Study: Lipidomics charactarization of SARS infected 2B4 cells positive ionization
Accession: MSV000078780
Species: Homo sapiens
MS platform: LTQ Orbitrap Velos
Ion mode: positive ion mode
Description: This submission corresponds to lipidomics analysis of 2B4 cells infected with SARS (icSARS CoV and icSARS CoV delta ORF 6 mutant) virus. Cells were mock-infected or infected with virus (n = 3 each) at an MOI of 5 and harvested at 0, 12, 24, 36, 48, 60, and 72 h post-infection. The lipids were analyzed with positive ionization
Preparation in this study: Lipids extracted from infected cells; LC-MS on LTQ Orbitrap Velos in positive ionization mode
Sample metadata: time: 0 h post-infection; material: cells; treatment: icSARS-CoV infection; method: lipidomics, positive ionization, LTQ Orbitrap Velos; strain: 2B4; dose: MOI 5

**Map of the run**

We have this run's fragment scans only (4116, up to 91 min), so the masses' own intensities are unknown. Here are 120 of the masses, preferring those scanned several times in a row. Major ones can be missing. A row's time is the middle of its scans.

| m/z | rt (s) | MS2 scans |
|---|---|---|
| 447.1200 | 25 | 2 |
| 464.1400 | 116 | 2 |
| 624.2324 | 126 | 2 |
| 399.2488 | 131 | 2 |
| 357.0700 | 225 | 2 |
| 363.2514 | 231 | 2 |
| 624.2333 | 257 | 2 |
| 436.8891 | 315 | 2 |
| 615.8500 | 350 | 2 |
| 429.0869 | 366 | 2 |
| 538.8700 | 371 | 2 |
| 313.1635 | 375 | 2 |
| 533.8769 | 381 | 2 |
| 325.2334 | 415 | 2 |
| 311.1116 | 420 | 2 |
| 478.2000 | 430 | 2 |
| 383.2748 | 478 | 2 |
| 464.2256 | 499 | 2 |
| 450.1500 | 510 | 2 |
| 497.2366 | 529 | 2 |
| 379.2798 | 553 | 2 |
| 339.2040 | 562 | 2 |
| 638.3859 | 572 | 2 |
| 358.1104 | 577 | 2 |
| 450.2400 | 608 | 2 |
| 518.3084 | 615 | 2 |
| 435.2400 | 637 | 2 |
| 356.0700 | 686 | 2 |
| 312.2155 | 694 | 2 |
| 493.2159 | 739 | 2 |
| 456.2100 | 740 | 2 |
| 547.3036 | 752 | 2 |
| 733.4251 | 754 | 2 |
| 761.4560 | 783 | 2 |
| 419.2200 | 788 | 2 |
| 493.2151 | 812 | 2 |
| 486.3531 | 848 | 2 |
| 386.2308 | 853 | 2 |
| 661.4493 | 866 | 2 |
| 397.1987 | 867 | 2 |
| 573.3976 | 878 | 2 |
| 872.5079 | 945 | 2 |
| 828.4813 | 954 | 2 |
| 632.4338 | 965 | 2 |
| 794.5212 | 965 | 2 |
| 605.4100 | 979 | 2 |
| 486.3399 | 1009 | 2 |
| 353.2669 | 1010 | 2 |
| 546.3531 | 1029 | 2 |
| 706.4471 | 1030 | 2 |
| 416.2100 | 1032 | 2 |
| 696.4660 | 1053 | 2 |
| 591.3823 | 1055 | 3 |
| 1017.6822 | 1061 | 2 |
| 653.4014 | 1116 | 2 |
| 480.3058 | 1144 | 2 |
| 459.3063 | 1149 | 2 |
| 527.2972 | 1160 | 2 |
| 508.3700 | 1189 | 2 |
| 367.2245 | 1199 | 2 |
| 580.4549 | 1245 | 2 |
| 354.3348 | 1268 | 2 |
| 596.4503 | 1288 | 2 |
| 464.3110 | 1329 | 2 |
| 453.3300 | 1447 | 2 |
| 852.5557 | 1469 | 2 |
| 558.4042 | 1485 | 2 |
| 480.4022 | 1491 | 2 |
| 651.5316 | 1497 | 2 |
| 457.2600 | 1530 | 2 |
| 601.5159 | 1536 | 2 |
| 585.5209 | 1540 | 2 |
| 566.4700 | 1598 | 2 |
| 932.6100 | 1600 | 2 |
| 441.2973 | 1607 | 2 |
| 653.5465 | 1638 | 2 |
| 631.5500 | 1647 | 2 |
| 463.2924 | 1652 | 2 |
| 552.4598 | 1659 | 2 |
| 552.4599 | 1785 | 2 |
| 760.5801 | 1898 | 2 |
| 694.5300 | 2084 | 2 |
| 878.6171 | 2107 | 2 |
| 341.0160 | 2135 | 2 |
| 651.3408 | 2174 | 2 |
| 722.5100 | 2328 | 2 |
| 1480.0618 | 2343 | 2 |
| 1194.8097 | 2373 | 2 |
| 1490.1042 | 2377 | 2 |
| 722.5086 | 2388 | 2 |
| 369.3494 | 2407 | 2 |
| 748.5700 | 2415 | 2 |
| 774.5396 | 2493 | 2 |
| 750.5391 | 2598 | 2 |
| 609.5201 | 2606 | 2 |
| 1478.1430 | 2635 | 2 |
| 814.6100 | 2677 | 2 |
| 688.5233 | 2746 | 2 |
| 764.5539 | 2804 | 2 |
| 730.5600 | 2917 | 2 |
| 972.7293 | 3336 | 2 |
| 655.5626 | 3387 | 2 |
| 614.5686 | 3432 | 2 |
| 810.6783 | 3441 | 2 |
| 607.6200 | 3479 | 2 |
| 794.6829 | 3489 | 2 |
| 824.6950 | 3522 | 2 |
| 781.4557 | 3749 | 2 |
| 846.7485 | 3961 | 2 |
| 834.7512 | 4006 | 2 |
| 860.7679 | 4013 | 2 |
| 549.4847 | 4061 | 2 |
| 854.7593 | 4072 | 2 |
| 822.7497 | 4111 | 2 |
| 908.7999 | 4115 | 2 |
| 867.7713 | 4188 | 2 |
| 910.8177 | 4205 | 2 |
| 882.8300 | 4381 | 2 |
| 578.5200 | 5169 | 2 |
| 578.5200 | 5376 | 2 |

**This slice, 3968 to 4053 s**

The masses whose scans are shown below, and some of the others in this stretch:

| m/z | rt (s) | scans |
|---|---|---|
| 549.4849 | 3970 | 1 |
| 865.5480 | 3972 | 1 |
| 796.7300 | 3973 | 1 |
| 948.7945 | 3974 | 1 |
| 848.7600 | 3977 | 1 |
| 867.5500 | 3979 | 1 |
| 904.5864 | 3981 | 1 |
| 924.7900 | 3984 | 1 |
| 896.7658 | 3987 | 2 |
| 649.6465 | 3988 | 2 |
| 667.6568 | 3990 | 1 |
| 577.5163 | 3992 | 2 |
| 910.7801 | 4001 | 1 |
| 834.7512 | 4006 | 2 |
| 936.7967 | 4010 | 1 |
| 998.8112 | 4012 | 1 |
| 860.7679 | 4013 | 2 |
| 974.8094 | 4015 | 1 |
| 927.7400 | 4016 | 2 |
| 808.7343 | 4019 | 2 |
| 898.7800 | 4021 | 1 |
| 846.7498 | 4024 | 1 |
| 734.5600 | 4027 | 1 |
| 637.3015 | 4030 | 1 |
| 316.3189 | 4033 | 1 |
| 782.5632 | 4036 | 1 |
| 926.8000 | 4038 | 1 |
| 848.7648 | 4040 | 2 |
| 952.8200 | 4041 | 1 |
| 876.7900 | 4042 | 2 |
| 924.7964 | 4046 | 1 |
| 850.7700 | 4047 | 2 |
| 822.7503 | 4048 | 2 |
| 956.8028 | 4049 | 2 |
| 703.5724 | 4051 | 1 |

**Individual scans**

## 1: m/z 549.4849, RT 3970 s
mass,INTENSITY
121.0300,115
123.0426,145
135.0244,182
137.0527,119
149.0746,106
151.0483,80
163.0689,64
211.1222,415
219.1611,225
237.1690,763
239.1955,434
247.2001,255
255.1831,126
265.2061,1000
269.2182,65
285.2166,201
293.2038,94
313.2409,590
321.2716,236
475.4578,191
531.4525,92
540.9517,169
Composition C35H65O4+; not identified further. A better scan would help confirm this. Much of the strong signal is not assigned to this ion.

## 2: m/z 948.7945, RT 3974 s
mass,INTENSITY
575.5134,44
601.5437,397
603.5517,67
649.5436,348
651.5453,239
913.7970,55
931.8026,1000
Best ion formula, uncertain: C61H106NO6+. A better scan would help confirm this.

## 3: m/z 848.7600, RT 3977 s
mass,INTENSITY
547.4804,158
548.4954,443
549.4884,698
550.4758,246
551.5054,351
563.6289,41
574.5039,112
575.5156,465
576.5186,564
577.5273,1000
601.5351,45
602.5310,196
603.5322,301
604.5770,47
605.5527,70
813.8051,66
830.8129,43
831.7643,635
Best ion formula, uncertain: C53H100NO6+. What was isolated is the M+2 isotope of that ion.

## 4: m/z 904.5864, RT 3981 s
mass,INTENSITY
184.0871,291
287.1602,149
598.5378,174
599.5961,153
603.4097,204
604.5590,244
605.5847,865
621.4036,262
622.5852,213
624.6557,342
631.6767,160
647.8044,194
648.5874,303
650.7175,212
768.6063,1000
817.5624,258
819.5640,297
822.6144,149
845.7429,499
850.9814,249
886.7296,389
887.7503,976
Best ion formula, uncertain: C47H87NO13P+.

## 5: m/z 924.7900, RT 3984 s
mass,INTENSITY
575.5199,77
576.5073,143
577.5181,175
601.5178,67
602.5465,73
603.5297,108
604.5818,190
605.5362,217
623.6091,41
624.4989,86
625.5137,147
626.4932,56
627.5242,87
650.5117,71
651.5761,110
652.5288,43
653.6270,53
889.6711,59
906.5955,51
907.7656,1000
Composition C59H104NO6+; not identified further. What was isolated is the M+2 isotope of that ion.

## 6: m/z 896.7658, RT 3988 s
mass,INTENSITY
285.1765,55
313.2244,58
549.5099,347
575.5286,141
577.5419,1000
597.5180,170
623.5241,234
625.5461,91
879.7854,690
Best ion formula, uncertain: C57H102NO6+.
Peak assignments: 623.5241: C38H71O6+

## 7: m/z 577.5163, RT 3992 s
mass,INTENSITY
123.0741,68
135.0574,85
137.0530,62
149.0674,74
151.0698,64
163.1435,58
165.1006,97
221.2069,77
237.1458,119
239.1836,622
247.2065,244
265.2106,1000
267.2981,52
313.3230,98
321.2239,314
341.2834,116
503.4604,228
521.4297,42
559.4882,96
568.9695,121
Best ion formula, uncertain: C37H69O4+.

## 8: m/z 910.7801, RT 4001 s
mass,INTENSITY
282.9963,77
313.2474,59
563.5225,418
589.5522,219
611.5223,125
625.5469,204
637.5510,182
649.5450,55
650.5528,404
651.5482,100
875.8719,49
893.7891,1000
Composition C58H104NO6+; not identified further. A better scan would help confirm this.

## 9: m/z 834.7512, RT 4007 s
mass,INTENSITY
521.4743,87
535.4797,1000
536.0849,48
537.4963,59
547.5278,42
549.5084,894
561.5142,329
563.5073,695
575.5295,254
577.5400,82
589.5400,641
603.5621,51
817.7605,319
Composition C52H100NO6+; not identified further.

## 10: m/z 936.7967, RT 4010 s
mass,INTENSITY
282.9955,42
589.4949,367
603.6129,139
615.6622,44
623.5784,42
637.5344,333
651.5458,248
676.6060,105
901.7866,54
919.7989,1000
Best ion formula, uncertain: C60H106NO6+. Likely class: Glycerolipids.
Peak assignments: 919.7989: C60H105NO5+• | 589.4949: C41H65O2+

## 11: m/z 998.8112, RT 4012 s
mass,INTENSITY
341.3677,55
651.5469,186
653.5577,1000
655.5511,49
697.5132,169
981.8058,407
Best ion formula, uncertain: C65H108NO6+. A better scan would help confirm this.
Peak assignments: 981.8058: C65H107NO5+• | 697.5132: C47H69O4+ | 651.5469: C47H71O+

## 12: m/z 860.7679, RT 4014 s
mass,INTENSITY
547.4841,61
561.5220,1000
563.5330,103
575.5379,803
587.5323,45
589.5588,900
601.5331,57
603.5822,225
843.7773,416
C54H102NO6+; most likely C54H98O6 as [M+NH4]+. No structure assigned. Likely class: Glycerolipids. A better scan would help confirm this.
Peak assignments: 575.5379: C38H71O3+ | 561.5220: C37H69O3+

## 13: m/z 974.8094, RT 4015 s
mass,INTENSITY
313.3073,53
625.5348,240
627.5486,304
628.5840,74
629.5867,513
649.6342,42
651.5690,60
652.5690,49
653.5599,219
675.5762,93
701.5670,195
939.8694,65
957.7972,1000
Best ion formula, uncertain: C63H108NO6+.
Peak assignments: 701.5670: C44H77O6+ | 653.5599: C47H73O+ | 651.5690: C44H75O3+ | 628.5840: C38H78NO5+ | 627.5486: C45H71O+ | 313.3073: C20H41O2+

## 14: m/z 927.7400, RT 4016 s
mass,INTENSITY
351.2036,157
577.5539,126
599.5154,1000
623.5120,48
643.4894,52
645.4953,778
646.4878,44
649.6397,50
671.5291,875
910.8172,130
Composition C59H100NaO6+; not identified further. A better scan would help confirm this.

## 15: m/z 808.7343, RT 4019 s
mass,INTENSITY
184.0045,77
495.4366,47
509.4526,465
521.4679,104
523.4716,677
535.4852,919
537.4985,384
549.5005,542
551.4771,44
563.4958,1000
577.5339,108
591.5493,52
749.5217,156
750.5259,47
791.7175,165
Composition C50H98NO6+; not identified further.

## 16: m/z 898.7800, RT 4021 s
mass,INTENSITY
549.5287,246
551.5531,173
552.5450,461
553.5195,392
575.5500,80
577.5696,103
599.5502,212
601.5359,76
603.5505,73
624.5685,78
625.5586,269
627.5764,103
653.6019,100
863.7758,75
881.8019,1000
Best ion formula, uncertain: C57H104NO6+.

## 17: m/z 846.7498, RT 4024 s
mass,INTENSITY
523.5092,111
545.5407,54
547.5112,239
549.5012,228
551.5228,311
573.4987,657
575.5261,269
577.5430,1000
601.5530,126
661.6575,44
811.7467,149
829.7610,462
Best ion formula, uncertain: C53H100NO6+.
Peak assignments: 601.5530: C40H73O3+ | 575.5261: C37H69NO3+• | 523.5092: C37H65N+•

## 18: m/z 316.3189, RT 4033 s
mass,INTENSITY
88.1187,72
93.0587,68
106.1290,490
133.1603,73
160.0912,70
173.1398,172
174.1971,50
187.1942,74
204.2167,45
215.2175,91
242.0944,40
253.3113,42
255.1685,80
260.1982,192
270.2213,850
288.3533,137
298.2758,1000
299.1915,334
Best ion formula, uncertain: C19H42NO2+.

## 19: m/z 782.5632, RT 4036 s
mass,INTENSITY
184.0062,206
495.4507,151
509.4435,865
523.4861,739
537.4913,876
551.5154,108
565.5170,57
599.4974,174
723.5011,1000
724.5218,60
Best ion formula, uncertain: C42H82NNaO8P+.
Peak assignments: 599.4974: C37H68NaO4+ | 495.4507: C33H60NaO+

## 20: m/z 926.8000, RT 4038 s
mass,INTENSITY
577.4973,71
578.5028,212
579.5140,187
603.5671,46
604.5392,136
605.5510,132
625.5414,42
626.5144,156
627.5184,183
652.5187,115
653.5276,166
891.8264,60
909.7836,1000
Best ion formula, uncertain: C59H106NO6+. What was isolated is the M+2 isotope of that ion.

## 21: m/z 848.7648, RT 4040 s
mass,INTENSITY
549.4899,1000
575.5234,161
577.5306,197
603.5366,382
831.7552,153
Composition C53H102NO6+; not identified further. A better scan would help confirm this.

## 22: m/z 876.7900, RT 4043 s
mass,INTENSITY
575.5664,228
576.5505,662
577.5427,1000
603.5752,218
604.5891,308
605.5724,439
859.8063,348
Best ion formula, uncertain: C55H104NO6+. What was isolated is the M+2 isotope of that ion.

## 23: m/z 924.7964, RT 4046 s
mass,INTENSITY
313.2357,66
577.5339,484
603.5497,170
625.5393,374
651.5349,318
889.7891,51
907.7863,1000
Best ion formula, uncertain: C59H106NO6+.
Peak assignments: 651.5349: C43H71O4+ | 625.5393: C38H73O6+ | 603.5497: C43H71O+ | 577.5339: C41H69O+ | 313.2357: C18H33O4+

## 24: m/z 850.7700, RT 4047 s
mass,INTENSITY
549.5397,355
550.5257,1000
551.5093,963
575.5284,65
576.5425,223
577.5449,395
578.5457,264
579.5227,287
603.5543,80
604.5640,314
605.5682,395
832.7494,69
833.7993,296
Best ion formula, uncertain: C53H102NO6+. What was isolated is the M+2 isotope of that ion.

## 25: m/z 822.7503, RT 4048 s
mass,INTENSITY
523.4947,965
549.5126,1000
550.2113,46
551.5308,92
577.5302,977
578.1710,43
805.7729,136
Composition C51H100NO6+; not identified further. A better scan would help confirm this.

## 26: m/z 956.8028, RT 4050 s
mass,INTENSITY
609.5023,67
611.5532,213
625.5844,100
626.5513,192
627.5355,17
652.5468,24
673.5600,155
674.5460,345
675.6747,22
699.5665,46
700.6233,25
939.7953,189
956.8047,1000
Best ion formula, uncertain: C63H106NO5+.
Candidates for C63H105NO5 [M+H]+, with the chance of each: 10% CCC=CCC=CCC=CCC=CCC=CCCCCCC(=O)OC(CC=CCC=CCC=CCC=CCC=CCC)CC(=O)NC(CO)C(O)CCCCCCCCCCCCCCCCCC | 9% CCC=CCC=CCC=CCC=CCC=CCCCCCC(=O)OC(CCCC=CCC=CCC=CCC=CCC=CCC)CC(=O)NC(CO)C(O)CCCCCCCCCCCCCCCC | 6% CCC=CCC=CCC=CCC=CCC=CCCCCCC(=O)OC(C=CCC=CCC=CCC=CCC=CCC)CC(=O)NC(CO)C(O)CCCCCCCCCCCCCCCCCCC | 5% CCC=CCC=CCC=CCC=CCC=CCCCCCC(=O)OC(CCCCCC=CC=CC=CC=CC=CCCC)CC(=O)NC(CO)C(O)CCCCCCCCCCCCCCCCC | 5% CCC=CCC=CCC=CCC=CCC=CCC=CCCC(=O)OC(CCCC=CCC=CCC=CCC=CCCCCC)CC(=O)NC(CO)C(O)CCCCCCCCCCCCCCCC | 65% other
Peak assignments: 956.8047: C63H106NO5+ precursor | 700.6233: C45H82NO4+ | 699.5665: C48H75O3+ | 675.6747: C49H87+ | 674.5460: C45H72NO3+ | 673.5600: C42H75NO5+• | 611.5532: C45H71+ | 609.5023: C44H65O+

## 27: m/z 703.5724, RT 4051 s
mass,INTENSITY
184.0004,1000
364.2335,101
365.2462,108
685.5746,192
Candidate ion formulas, none certain: C39H80N2O6P+ 0.12.

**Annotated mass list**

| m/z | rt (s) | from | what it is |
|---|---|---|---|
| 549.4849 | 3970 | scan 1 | probably C35H65O4+ (the spectrum may be mixed) |
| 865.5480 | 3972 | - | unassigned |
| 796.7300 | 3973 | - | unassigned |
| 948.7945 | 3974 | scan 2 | tentatively C61H106NO6+ |
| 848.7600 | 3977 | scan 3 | perhaps an isotope peak of C53H100NO6+ |
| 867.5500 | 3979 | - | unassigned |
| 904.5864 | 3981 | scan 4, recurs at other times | tentatively C47H87NO13P+ (perhaps background, or a peak's tail) |
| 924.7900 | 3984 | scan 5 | perhaps an isotope peak of C59H104NO6+ |
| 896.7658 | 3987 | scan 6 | tentatively C57H102NO6+ |
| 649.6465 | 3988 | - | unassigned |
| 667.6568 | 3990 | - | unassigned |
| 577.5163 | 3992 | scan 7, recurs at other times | tentatively C37H69O4+ (perhaps background, or a peak's tail) |
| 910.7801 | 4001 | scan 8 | probably C58H104NO6+ |
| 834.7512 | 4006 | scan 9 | probably C52H100NO6+ |
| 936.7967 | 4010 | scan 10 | tentatively C60H106NO6+ |
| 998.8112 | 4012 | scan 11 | tentatively C65H108NO6+ |
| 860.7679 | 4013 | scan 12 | probably C54H98O6 [M+NH4]+ |
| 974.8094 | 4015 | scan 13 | tentatively C63H108NO6+ |
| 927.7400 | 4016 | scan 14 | probably C59H100NaO6+ |
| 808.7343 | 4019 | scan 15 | probably C50H98NO6+ |
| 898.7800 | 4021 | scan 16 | tentatively C57H104NO6+ |
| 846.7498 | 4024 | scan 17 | tentatively C53H100NO6+ |
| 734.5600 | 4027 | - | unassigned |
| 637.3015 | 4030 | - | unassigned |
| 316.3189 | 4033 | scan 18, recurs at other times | tentatively C19H42NO2+ (perhaps background, or a peak's tail) |
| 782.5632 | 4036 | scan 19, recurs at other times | tentatively C42H82NNaO8P+ (perhaps background, or a peak's tail) |
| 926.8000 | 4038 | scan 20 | perhaps an isotope peak of C59H106NO6+ |
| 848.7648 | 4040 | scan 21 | probably C53H102NO6+ |
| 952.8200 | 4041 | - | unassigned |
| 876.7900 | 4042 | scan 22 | perhaps an isotope peak of C55H104NO6+ |
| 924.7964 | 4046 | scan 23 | tentatively C59H106NO6+ |
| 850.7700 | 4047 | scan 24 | perhaps an isotope peak of C53H102NO6+ |
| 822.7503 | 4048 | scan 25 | probably C51H100NO6+ |
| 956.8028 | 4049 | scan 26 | tentatively C63H106NO5+ |
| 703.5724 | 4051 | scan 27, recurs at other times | unassigned (perhaps background, or a peak's tail) |